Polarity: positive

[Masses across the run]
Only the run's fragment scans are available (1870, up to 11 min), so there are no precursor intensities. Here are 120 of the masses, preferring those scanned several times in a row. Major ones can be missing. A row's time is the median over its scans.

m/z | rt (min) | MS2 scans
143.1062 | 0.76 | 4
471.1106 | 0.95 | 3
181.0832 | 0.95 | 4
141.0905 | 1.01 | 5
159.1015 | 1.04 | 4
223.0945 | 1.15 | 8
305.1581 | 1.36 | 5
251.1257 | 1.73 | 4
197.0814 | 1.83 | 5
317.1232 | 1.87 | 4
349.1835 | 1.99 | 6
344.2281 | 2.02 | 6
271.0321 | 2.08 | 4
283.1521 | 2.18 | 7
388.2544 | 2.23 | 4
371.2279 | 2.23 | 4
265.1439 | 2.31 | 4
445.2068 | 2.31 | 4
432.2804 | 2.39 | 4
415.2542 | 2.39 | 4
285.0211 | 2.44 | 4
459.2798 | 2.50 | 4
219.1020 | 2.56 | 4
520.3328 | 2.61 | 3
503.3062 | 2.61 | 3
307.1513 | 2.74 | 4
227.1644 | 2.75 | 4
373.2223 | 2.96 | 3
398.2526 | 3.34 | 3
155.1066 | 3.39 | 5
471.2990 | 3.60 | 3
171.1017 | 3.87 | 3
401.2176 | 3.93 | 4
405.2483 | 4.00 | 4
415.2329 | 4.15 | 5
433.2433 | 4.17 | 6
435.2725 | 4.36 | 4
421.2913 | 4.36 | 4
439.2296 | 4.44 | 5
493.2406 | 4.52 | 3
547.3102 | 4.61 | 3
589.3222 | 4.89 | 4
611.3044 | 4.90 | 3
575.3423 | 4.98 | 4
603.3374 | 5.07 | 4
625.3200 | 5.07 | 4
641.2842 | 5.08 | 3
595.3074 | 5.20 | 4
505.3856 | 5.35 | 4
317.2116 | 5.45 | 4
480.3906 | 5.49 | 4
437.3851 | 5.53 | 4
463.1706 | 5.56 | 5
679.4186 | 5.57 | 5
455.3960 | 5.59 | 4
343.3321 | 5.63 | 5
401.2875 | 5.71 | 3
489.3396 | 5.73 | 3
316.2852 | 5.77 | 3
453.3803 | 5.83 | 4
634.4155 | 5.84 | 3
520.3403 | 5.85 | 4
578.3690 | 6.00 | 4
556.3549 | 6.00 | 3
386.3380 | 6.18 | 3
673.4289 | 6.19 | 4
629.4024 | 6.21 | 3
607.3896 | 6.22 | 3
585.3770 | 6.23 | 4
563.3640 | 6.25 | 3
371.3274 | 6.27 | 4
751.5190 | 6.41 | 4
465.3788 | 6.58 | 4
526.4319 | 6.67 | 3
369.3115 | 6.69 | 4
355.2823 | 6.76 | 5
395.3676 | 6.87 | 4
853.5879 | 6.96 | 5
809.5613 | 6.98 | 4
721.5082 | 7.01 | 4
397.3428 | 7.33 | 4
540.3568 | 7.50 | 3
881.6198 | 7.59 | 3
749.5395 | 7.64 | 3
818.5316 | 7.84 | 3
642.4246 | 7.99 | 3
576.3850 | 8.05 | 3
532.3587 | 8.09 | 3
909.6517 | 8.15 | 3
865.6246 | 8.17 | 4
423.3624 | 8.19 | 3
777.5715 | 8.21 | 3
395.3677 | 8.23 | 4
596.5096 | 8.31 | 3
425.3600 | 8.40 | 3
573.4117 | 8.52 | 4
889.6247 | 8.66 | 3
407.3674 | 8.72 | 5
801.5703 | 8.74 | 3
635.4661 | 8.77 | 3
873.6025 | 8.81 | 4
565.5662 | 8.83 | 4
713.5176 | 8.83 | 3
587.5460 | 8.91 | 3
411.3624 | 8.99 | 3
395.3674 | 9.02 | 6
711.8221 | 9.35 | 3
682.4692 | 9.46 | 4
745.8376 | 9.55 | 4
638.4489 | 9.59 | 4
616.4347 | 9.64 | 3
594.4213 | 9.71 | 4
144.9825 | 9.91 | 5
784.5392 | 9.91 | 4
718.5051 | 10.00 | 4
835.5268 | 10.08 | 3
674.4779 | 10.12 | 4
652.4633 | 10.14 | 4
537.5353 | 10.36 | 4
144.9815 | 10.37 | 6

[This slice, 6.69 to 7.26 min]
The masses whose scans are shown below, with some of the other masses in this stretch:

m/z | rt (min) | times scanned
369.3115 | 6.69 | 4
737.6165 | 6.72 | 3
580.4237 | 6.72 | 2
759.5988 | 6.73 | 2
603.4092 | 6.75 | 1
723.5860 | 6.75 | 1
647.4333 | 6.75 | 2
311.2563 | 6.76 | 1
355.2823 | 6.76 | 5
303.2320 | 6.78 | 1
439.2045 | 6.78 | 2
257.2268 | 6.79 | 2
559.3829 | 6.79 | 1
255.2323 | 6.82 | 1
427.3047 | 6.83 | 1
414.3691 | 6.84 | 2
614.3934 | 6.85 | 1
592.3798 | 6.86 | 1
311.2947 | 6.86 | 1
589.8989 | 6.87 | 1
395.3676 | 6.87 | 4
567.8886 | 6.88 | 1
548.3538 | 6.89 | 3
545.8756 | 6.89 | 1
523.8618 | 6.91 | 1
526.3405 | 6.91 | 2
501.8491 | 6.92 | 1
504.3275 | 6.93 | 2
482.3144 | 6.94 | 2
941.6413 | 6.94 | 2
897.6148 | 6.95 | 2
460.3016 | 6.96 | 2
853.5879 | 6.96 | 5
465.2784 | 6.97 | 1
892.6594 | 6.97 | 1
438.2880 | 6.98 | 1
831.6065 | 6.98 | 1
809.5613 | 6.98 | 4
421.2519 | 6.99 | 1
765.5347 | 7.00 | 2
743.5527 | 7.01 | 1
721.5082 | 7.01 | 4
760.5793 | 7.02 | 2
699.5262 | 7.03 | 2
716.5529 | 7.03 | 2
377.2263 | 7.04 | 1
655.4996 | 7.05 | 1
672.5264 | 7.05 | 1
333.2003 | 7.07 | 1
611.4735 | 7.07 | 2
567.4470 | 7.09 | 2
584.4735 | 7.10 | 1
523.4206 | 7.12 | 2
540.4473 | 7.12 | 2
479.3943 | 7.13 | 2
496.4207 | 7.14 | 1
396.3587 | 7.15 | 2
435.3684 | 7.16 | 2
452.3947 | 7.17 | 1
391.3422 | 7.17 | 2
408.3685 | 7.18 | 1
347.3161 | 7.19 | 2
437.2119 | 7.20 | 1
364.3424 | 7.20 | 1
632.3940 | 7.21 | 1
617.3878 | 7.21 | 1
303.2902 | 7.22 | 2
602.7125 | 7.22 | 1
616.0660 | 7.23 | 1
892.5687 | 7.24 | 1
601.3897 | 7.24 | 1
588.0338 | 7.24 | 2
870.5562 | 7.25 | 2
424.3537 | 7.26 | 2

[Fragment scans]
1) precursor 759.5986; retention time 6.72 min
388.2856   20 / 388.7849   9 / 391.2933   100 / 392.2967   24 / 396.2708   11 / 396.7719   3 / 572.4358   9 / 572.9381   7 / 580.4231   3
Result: Tentative composition C42H80N4NaO6+. Another ion of the same compound would help confirm this.
Peak formulas, by exact mass: m/z 388.2856 C24H38NO3+; m/z 396.2708 C20H39NNaO5+

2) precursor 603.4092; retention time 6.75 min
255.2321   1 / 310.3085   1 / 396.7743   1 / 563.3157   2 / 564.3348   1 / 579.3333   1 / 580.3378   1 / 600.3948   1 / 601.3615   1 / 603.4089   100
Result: Tentative composition C30H60NaO10+. Another ion of the same compound would help confirm this.

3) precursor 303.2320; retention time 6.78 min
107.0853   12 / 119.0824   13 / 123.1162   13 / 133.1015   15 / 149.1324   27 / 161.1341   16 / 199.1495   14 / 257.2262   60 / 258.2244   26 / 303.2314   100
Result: The ion is C20H31O2+.

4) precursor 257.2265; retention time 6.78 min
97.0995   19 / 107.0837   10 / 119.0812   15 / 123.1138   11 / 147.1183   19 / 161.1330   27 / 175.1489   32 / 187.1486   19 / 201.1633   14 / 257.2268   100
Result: The ion is C19H29+. This scan alone may not settle the call.

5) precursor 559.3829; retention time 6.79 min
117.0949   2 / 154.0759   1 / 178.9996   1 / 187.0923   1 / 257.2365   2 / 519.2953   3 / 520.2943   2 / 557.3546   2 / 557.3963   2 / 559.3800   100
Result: Tentative composition C28H56NaO9+. This scan alone may not settle the call.

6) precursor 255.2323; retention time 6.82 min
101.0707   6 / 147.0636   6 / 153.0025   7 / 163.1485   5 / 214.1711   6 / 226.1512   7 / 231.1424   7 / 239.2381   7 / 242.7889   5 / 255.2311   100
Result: Tentative composition C16H31O2+. This scan alone may not settle the call.

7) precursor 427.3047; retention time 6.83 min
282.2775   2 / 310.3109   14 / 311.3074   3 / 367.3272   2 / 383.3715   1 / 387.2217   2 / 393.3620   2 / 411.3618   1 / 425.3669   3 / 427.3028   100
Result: Tentative composition C22H44NaO6+. Another ion of the same compound would help confirm this.

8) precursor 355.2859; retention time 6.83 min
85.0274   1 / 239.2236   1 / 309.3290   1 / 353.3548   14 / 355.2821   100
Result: Tentative composition C21H39O4+. This scan alone may not settle the call.

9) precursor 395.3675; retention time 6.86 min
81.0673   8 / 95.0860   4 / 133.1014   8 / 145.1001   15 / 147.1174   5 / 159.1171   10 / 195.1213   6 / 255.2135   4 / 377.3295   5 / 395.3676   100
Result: The ion is C29H47+. This scan alone may not settle the call.

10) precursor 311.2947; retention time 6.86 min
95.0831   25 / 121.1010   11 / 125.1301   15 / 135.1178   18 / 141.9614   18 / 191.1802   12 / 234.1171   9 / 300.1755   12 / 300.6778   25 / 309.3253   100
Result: Tentative composition C20H39O2+. Much of the strong signal is not assigned to this ion.

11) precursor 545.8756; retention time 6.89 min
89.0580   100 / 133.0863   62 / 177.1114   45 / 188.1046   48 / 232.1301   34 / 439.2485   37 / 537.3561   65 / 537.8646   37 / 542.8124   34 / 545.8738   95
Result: Small ions: 133.0863 C6H13O3+. No confident formula. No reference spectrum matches.

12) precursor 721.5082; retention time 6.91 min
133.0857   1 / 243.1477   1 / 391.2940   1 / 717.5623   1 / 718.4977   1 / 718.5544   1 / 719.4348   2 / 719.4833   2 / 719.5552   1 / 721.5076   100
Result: Tentative composition C36H74NaO12+. Another ion of the same compound would help confirm this.

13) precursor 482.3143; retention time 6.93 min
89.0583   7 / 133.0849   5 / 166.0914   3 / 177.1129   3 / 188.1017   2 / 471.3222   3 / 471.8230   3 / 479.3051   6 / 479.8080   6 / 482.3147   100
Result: No confident formula. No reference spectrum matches.

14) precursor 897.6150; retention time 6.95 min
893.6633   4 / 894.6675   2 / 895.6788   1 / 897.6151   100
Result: Tentative composition C44H90NaO16+. Another ion of the same compound would help confirm this.

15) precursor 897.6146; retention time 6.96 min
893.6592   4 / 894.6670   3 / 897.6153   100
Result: Tentative composition C44H90NaO16+. Another ion of the same compound would help confirm this.

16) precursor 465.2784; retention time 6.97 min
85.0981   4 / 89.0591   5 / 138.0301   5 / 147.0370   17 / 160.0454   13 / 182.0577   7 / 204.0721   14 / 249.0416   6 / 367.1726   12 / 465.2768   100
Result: Small ions: 89.0591 C4H9O2+. No confident formula. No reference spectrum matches.

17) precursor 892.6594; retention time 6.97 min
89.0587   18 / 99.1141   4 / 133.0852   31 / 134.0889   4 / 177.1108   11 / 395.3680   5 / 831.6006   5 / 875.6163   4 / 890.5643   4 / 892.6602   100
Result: Tentatively CCCCCCCCCCCCCCOCCOCCOCCOCCOCCOCCOCCOCCOCCOCCOCCOCCOCCOCCOCCO or a related isomer (C44H90O16, [M+NH4]+). This scan alone may not settle the call.
Possible structures for C44H90O16 [M+NH4]+ (probability): CCCCCCCCCCCCCCOCCOCCOCCOCCOCCOCCOCCOCCOCCOCCOCCOCCOCCOCCOCCO 0.26; other 0.74
Peak formulas, by exact mass: m/z 89.0587 C4H9O2+; m/z 133.0852 C6H13O3+; m/z 395.3680 C29H47+; m/z 831.6006 C42H87O15+ loss of C2H7NO; m/z 892.6602 precursor

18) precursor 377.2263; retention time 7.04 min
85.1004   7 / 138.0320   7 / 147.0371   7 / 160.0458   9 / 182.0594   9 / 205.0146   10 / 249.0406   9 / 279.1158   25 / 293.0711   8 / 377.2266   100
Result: Small ions: 85.1004 C6H13+. No confident formula. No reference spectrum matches.

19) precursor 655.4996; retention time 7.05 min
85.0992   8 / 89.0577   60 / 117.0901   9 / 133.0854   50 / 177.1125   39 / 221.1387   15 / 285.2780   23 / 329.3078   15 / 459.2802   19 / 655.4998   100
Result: Likely formula C34H70O11 ([M+H]+, ion C34H71O11+).
Possible structures for C34H70O11 [M+H]+ (probability): CCCCCCCCCCCCCCOCCOCCOCCOCCOCCOCCOCCOCCOCCOCCO 0.47; other 0.53
Peak formulas, by exact mass: m/z 117.0901 C6H13O2+; m/z 133.0854 C6H13O3+; m/z 221.1387 C10H21O5+; m/z 285.2780 C18H37O2+; m/z 459.2802 C20H43O11+; m/z 655.4998 precursor

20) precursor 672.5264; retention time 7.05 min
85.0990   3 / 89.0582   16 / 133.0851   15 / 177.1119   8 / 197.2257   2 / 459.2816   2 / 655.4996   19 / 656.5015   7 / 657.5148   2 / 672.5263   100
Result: Appears at about the same time as scan 19, and together they fit one molecule, C34H70O11, as [M+H]+ there and [M+NH4]+ here. The ion is then C34H74NO11+.
Possible structures for C34H70O11 [M+NH4]+ (probability): CCCCCCCCCCCCCCOCCOCCOCCOCCOCCOCCOCCOCCOCCOCCO 0.15; other 0.85
Peak formulas, by exact mass: m/z 133.0851 C6H13O3+; m/z 197.2257 C14H29+; m/z 655.4996 C34H71O11+ loss of NH3; m/z 672.5263 precursor

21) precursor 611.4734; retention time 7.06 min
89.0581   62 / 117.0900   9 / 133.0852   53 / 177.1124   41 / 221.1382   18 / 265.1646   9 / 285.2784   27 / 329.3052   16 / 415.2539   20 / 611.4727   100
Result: The ion is C32H67O10+.
Peak formulas, by exact mass: m/z 117.0900 C6H13O2+; m/z 133.0852 C6H13O3+; m/z 221.1382 C10H21O5+; m/z 265.1646 C12H25O6+; m/z 285.2784 C18H37O2+; m/z 329.3052 C20H41O3+; m/z 415.2539 C18H39O10+; m/z 611.4727 precursor

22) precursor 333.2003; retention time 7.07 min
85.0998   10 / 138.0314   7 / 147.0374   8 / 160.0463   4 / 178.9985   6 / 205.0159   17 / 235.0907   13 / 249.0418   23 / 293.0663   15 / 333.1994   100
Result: Reads as calcium adduct ion (CaC13H33N4OS+).

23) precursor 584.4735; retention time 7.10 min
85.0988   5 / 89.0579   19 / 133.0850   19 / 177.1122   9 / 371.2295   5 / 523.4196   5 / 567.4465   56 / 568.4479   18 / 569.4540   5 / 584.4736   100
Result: Tentatively CCCCCCCCCCCCCCOCCOCCOCCOCCOCCOCCOCCOCCO or a related isomer (C30H62O9, [M+NH4]+). This scan alone may not settle the call.
Peak formulas, by exact mass: m/z 133.0850 C6H13O3+; m/z 523.4196 C28H59O8+ loss of C2H7NO; m/z 567.4465 C30H63O9+ loss of NH3; m/z 584.4736 precursor

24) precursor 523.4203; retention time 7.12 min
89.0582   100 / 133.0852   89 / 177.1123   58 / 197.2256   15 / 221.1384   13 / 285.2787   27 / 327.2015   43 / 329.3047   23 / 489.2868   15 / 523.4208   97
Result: Likely formula C28H58O8 ([M+H]+, ion C28H59O8+).
Possible structures for C28H58O8 [M+H]+ (probability): CCCCCCCCCCCCCCOCCOCCOCCOCCOCCOCCOCCO 0.45; other 0.55
Peak formulas, by exact mass: m/z 197.2256 C14H29+; m/z 285.2787 C18H37O2+; m/z 327.2015 C14H31O8+; m/z 329.3047 C20H41O3+; m/z 523.4208 precursor

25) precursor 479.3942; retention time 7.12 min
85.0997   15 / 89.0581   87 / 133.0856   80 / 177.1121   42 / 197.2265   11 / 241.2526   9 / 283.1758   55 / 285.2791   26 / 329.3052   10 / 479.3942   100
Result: Likely formula C26H54O7 ([M+H]+, ion C26H55O7+).
Possible structures for C26H54O7 [M+H]+ (probability): 3,6,9,12,15,18-Hexaoxadotriacontan-1-ol, CCCCCCCCCCCCCCOCCOCCOCCOCCOCCOCCO 0.47; other 0.53
Peak formulas, by exact mass: m/z 197.2265 C14H29+; m/z 241.2526 C16H33O+; m/z 283.1758 C12H27O7+; m/z 285.2791 C18H37O2+; m/z 329.3052 C20H41O3+; m/z 479.3942 precursor

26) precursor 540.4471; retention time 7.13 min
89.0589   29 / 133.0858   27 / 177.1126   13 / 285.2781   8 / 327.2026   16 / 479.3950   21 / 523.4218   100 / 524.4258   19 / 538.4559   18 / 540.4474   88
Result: Comes out with scan 24, and together they fit one molecule, C28H58O8, as [M+H]+ there and [M+NH4]+ here. So this ion is probably C28H62NO8+.
Possible structures for C28H58O8 [M+NH4]+ (probability): CCCCCCCCCCCCCCOCCOCCOCCOCCOCCOCCOCCO 0.24; other 0.76
Peak formulas, by exact mass: m/z 285.2781 C18H37O2+; m/z 479.3950 C26H55O7+ loss of C2H7NO; m/z 523.4218 C28H59O8+ loss of NH3; m/z 540.4474 precursor

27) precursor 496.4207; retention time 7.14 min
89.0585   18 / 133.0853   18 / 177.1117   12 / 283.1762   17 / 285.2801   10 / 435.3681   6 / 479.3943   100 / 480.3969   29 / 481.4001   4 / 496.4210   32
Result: Elutes with scan 25, and together they fit one molecule, C26H54O7, as [M+H]+ there and [M+NH4]+ here. That would make the ion C26H58NO7+.
Possible structures for C26H54O7 [M+NH4]+ (probability): 3,6,9,12,15,18-Hexaoxadotriacontan-1-ol, CCCCCCCCCCCCCCOCCOCCOCCOCCOCCOCCO 0.24; other 0.76
Peak formulas, by exact mass: m/z 435.3681 C24H51O6+ loss of C2H7NO; m/z 479.3943 C26H55O7+ loss of NH3; m/z 496.4210 precursor

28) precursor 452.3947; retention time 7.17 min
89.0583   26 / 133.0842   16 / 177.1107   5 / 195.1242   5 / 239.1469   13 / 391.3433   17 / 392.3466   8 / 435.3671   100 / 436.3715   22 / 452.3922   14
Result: Tentative composition C24H54NO6+. This scan alone may not settle the call.
Possible structures for C24H50O6 [M+NH4]+ (probability): CCCCCCCCCCCCCCOCCOCCOCCOCCOCCO 0.25; other 0.75
Peak formulas, by exact mass: m/z 435.3671 C24H51O6+ loss of NH3; m/z 452.3922 precursor

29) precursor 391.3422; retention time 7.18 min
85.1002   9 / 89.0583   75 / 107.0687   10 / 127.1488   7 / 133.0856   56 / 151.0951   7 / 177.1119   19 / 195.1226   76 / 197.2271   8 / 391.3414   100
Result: Likely formula C22H46O5 ([M+H]+, ion C22H47O5+). This scan alone may not settle the call.
Possible structures for C22H46O5 [M+H]+ (probability): 2-[2-[2-(2-tetradecoxyethoxy)ethoxy]ethoxy]ethanol, CCCCCCCCCCCCCCOCCOCCOCCOCCO 0.27; 2-[2-[2-(2-tetradecan-6-yloxyethoxy)ethoxy]ethoxy]ethanol, CCCCCCCCC(CCCCC)OCCOCCOCCOCCO 0.05; 1-[2-[2-[2-(2-hexoxyethoxy)ethoxy]ethoxy]ethoxy]octane, CCCCCCCCOCCOCCOCCOCCOCCCCCC 0.05; 1-[2-[2-[2-(2-heptoxyethoxy)ethoxy]ethoxy]ethoxy]heptane, CCCCCCCOCCOCCOCCOCCOCCCCCCC 0.04; 2-[2-[2-(2-tetradecan-4-yloxyethoxy)ethoxy]ethoxy]ethanol, CCCCCCCCCCC(CCC)OCCOCCOCCOCCO 0.03; other 0.56
Peak formulas, by exact mass: m/z 85.1002 C6H13+; m/z 127.1488 C9H19+; m/z 195.1226 C8H19O5+; m/z 391.3414 precursor

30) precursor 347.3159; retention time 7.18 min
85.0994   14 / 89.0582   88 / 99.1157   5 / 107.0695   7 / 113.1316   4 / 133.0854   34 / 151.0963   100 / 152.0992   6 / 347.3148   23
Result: Likely formula C20H42O4 ([M+H]+, ion C20H43O4+). This scan alone may not settle the call.
Possible structures for C20H42O4 [M+H]+ (probability): 2-[2-(2-tetradecoxyethoxy)ethoxy]ethanol, CCCCCCCCCCCCCCOCCOCCOCCO 0.34; 2-[2-(2-tetradecan-5-yloxyethoxy)ethoxy]ethanol, CCCCCCCCCC(CCCC)OCCOCCOCCO 0.03; other 0.63
Peak formulas, by exact mass: m/z 99.1157 C7H15+; m/z 107.0695 C4H11O3+; m/z 113.1316 C8H17+; m/z 151.0963 C6H15O4+; m/z 347.3148 precursor

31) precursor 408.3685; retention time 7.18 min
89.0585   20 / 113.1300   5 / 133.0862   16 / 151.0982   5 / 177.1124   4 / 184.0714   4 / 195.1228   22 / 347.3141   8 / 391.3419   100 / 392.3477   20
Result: Comes out with scan 29, and together they fit one molecule, C22H46O5, as [M+H]+ there and [M+NH4]+ here. Tentatively 2-[2-[2-(2-tetradecoxyethoxy)ethoxy]ethoxy]ethanol, CCCCCCCCCCCCCCOCCOCCOCCOCCO or a related isomer (C22H46O5, [M+NH4]+). Class: Organooxygen compounds.
Peak formulas, by exact mass: m/z 195.1228 C8H19O5+; m/z 347.3141 C20H43O4+ loss of C2H7NO; m/z 391.3419 C22H47O5+ loss of NH3

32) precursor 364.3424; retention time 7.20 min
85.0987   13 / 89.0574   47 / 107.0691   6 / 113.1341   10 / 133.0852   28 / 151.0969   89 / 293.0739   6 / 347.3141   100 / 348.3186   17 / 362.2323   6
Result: Comes out with scan 30, and together they fit one molecule, C20H42O4, as [M+H]+ there and [M+NH4]+ here. So this ion is probably C20H46NO4+.
Possible structures for C20H42O4 [M+NH4]+ (probability): 2-[2-(2-tetradecoxyethoxy)ethoxy]ethanol, CCCCCCCCCCCCCCOCCOCCOCCO 0.24; other 0.76
Peak formulas, by exact mass: m/z 107.0691 C4H11O3+; m/z 151.0969 C6H15O4+; m/z 347.3141 C20H43O4+ loss of NH3

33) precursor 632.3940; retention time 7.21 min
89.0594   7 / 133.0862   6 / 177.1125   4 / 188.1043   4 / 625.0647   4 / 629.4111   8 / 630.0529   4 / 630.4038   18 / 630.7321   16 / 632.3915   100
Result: Small ions: 133.0862 C6H13O3+, 89.0594 C4H9O2+. No confident formula. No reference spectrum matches.

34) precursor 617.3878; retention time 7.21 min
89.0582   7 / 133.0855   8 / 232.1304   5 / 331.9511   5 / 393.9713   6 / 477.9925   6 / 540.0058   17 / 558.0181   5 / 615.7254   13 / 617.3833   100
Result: Small ions: 133.0855 C6H13O3+. No confident formula. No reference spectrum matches.

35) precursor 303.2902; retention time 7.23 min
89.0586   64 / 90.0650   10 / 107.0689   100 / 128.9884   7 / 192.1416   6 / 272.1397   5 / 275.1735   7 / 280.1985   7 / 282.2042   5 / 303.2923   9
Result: Tentative composition C18H39O3+. This scan alone may not settle the call.

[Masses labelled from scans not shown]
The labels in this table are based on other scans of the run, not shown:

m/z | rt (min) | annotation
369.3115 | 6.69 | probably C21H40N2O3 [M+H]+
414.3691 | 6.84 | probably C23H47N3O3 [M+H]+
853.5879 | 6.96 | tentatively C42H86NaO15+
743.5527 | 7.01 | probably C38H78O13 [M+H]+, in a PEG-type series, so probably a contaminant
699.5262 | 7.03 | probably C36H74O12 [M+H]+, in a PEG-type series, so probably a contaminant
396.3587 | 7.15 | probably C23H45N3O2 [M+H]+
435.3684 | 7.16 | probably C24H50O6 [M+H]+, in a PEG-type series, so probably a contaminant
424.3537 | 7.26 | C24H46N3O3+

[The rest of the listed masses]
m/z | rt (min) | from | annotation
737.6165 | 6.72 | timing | probably [2M+H]+ of the molecule that gives 369.3115 (C21H40N2O3)
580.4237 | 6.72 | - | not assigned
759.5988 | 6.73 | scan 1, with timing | probably [2M+Na]+ of the molecule that gives 369.3115 (C21H40N2O3)
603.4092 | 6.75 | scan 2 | tentatively C30H60NaO10+
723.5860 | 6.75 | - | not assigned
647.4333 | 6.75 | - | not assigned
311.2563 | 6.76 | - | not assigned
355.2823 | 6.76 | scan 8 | tentatively C21H39O4+
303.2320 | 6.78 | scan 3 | probably C20H31O2+
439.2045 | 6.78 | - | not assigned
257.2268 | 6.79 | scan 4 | probably C19H29+
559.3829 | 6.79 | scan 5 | tentatively C28H56NaO9+
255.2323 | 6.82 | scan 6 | tentatively C16H31O2+
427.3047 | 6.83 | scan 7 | tentatively C22H44NaO6+
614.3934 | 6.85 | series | probably an ethoxylated polymer, one of a series with steps of C2H4O
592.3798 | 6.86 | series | probably an ethoxylated polymer, one of a series with steps of C2H4O
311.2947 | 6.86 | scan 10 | tentatively C20H39O2+ (the spectrum may be mixed)
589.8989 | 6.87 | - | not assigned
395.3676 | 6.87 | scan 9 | probably C29H47+
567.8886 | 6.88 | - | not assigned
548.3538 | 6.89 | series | probably an ethoxylated polymer, one of a series with steps of C2H4O
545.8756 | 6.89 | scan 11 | not assigned
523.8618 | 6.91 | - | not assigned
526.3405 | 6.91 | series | probably an ethoxylated polymer, one of a series with steps of C2H4O
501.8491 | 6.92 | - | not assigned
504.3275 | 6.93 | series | probably an ethoxylated polymer, one of a series with steps of C2H4O
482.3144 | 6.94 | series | probably an ethoxylated polymer, one of a series with steps of C2H4O
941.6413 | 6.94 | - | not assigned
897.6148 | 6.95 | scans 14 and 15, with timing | probably [M+Na]+ of the molecule that gives 892.6594 (C44H90O16), usually a lab contaminant
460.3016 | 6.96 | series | probably an ethoxylated polymer, one of a series with steps of C2H4O
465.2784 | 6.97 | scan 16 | not assigned
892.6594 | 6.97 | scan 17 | tentatively CCCCCCCCCCCCCCOCCOCCOCCOCCOCCOCCOCCOCCOCCOCCOCCOCCOCCOCCOCCO or an isomer, C44H90O16 [M+NH4]+, usually a lab contaminant
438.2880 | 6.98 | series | probably an ethoxylated polymer, one of a series with steps of C2H4O
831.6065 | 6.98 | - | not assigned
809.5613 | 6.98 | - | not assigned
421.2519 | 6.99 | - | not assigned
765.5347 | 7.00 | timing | probably [M+Na]+ of the molecule that gives 743.5527 (C38H78O13), in a PEG-type series, so probably a contaminant
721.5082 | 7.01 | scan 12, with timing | probably [M+Na]+ of the molecule that gives 699.5262 (C36H74O12), in a PEG-type series, so probably a contaminant
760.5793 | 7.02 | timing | probably [M+NH4]+ of the molecule that gives 743.5527 (C38H78O13), in a PEG-type series, so probably a contaminant
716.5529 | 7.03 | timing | probably [M+NH4]+ of the molecule that gives 699.5262 (C36H74O12), in a PEG-type series, so probably a contaminant
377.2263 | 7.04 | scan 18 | not assigned
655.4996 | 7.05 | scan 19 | probably C34H70O11 [M+H]+, in a PEG-type series, so probably a contaminant
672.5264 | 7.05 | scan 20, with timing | probably [M+NH4]+ of the molecule that gives 655.4996 (C34H70O11), in a PEG-type series, so probably a contaminant
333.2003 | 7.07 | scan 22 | probably a calcium adduct ion
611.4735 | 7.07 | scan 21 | C32H67O10+, in a PEG-type series, so probably a contaminant
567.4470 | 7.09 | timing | probably [M+H]+ of the molecule that gives 584.4735 (tentatively CCCCCCCCCCCCCCOCCOCCOCCOCCOCCOCCOCCOCCO or an isomer), usually a lab contaminant
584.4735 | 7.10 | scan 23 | tentatively CCCCCCCCCCCCCCOCCOCCOCCOCCOCCOCCOCCOCCO or an isomer, C30H62O9 [M+NH4]+, usually a lab contaminant
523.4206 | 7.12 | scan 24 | probably C28H58O8 [M+H]+, in a PEG-type series, so probably a contaminant
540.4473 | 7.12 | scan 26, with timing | probably [M+NH4]+ of the molecule that gives 523.4206 (C28H58O8), in a PEG-type series, so probably a contaminant
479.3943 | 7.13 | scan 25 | probably C26H54O7 [M+H]+, in a PEG-type series, so probably a contaminant
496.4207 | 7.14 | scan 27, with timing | probably [M+NH4]+ of the molecule that gives 479.3943 (C26H54O7), in a PEG-type series, so probably a contaminant
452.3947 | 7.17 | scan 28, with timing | probably [M+NH4]+ of the molecule that gives 435.3684 (C24H50O6), in a PEG-type series, so probably a contaminant
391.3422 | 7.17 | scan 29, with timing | probably [M+H]+ of the molecule that gives 408.3685 (C22H46O5), usually a lab contaminant
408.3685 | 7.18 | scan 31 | tentatively 2-[2-[2-(2-tetradecoxyethoxy)ethoxy]ethoxy]ethanol or an isomer, C22H46O5 [M+NH4]+, usually a lab contaminant
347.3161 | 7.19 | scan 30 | probably C20H42O4 [M+H]+, in a PEG-type series, so probably a contaminant
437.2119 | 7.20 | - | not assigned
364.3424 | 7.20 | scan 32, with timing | probably [M+NH4]+ of the molecule that gives 347.3161 (C20H42O4), in a PEG-type series, so probably a contaminant
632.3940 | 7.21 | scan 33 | not assigned
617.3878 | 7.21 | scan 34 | not assigned
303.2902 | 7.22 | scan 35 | tentatively C18H39O3+, in a PEG-type series, so probably a contaminant
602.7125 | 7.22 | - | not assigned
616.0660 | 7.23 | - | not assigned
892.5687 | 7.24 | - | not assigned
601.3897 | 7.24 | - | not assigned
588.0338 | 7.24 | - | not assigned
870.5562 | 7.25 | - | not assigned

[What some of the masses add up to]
- At 6.69 min, 3 masses probably come from one molecule, C21H40N2O3: 369.3115 [M+H]+, 737.6165 [2M+H]+ and 759.5988 [2M+Na]+.
- At 6.97 min, 2 masses probably come from one molecule, tentatively CCCCCCCCCCCCCCOCCOCCOCCOCCOCCOCCOCCOCCOCCOCCOCCOCCOCCOCCOCCO or an isomer (C44H90O16), usually a lab contaminant: 892.6594 [M+NH4]+ and 897.6148 [M+Na]+.
- At 7.01 min, 3 masses probably come from one molecule, C38H78O13, in a PEG-type series, so probably a contaminant: 743.5527 [M+H]+, 765.5347 [M+Na]+ and 760.5793 [M+NH4]+.
- At 7.03 min, 3 masses probably come from one molecule, C36H74O12, in a PEG-type series, so probably a contaminant: 699.5262 [M+H]+, 721.5082 [M+Na]+ and 716.5529 [M+NH4]+.
- At 7.05 min, 2 masses probably come from one molecule, C34H70O11, in a PEG-type series, so probably a contaminant: 655.4996 [M+H]+ and 672.5264 [M+NH4]+.
- At 7.10 min, 2 masses probably come from one molecule, tentatively CCCCCCCCCCCCCCOCCOCCOCCOCCOCCOCCOCCOCCO or an isomer (C30H62O9), usually a lab contaminant: 584.4735 [M+NH4]+ and 567.4470 [M+H]+.
- At 7.12 min, 2 masses probably come from one molecule, C28H58O8, in a PEG-type series, so probably a contaminant: 523.4206 [M+H]+ and 540.4473 [M+NH4]+.
- At 7.13 min, 2 masses probably come from one molecule, C26H54O7, in a PEG-type series, so probably a contaminant: 479.3943 [M+H]+ and 496.4207 [M+NH4]+.
- At 7.16 min, 2 masses probably come from one molecule, C24H50O6, in a PEG-type series, so probably a contaminant: 435.3684 [M+H]+ and 452.3947 [M+NH4]+.
- At 7.18 min, 2 masses probably come from one molecule, tentatively 2-[2-[2-(2-tetradecoxyethoxy)ethoxy]ethoxy]ethanol or an isomer (C22H46O5), usually a lab contaminant: 408.3685 [M+NH4]+ and 391.3422 [M+H]+.
- At 7.19 min, 2 masses probably come from one molecule, C20H42O4, in a PEG-type series, so probably a contaminant: 347.3161 [M+H]+ and 364.3424 [M+NH4]+.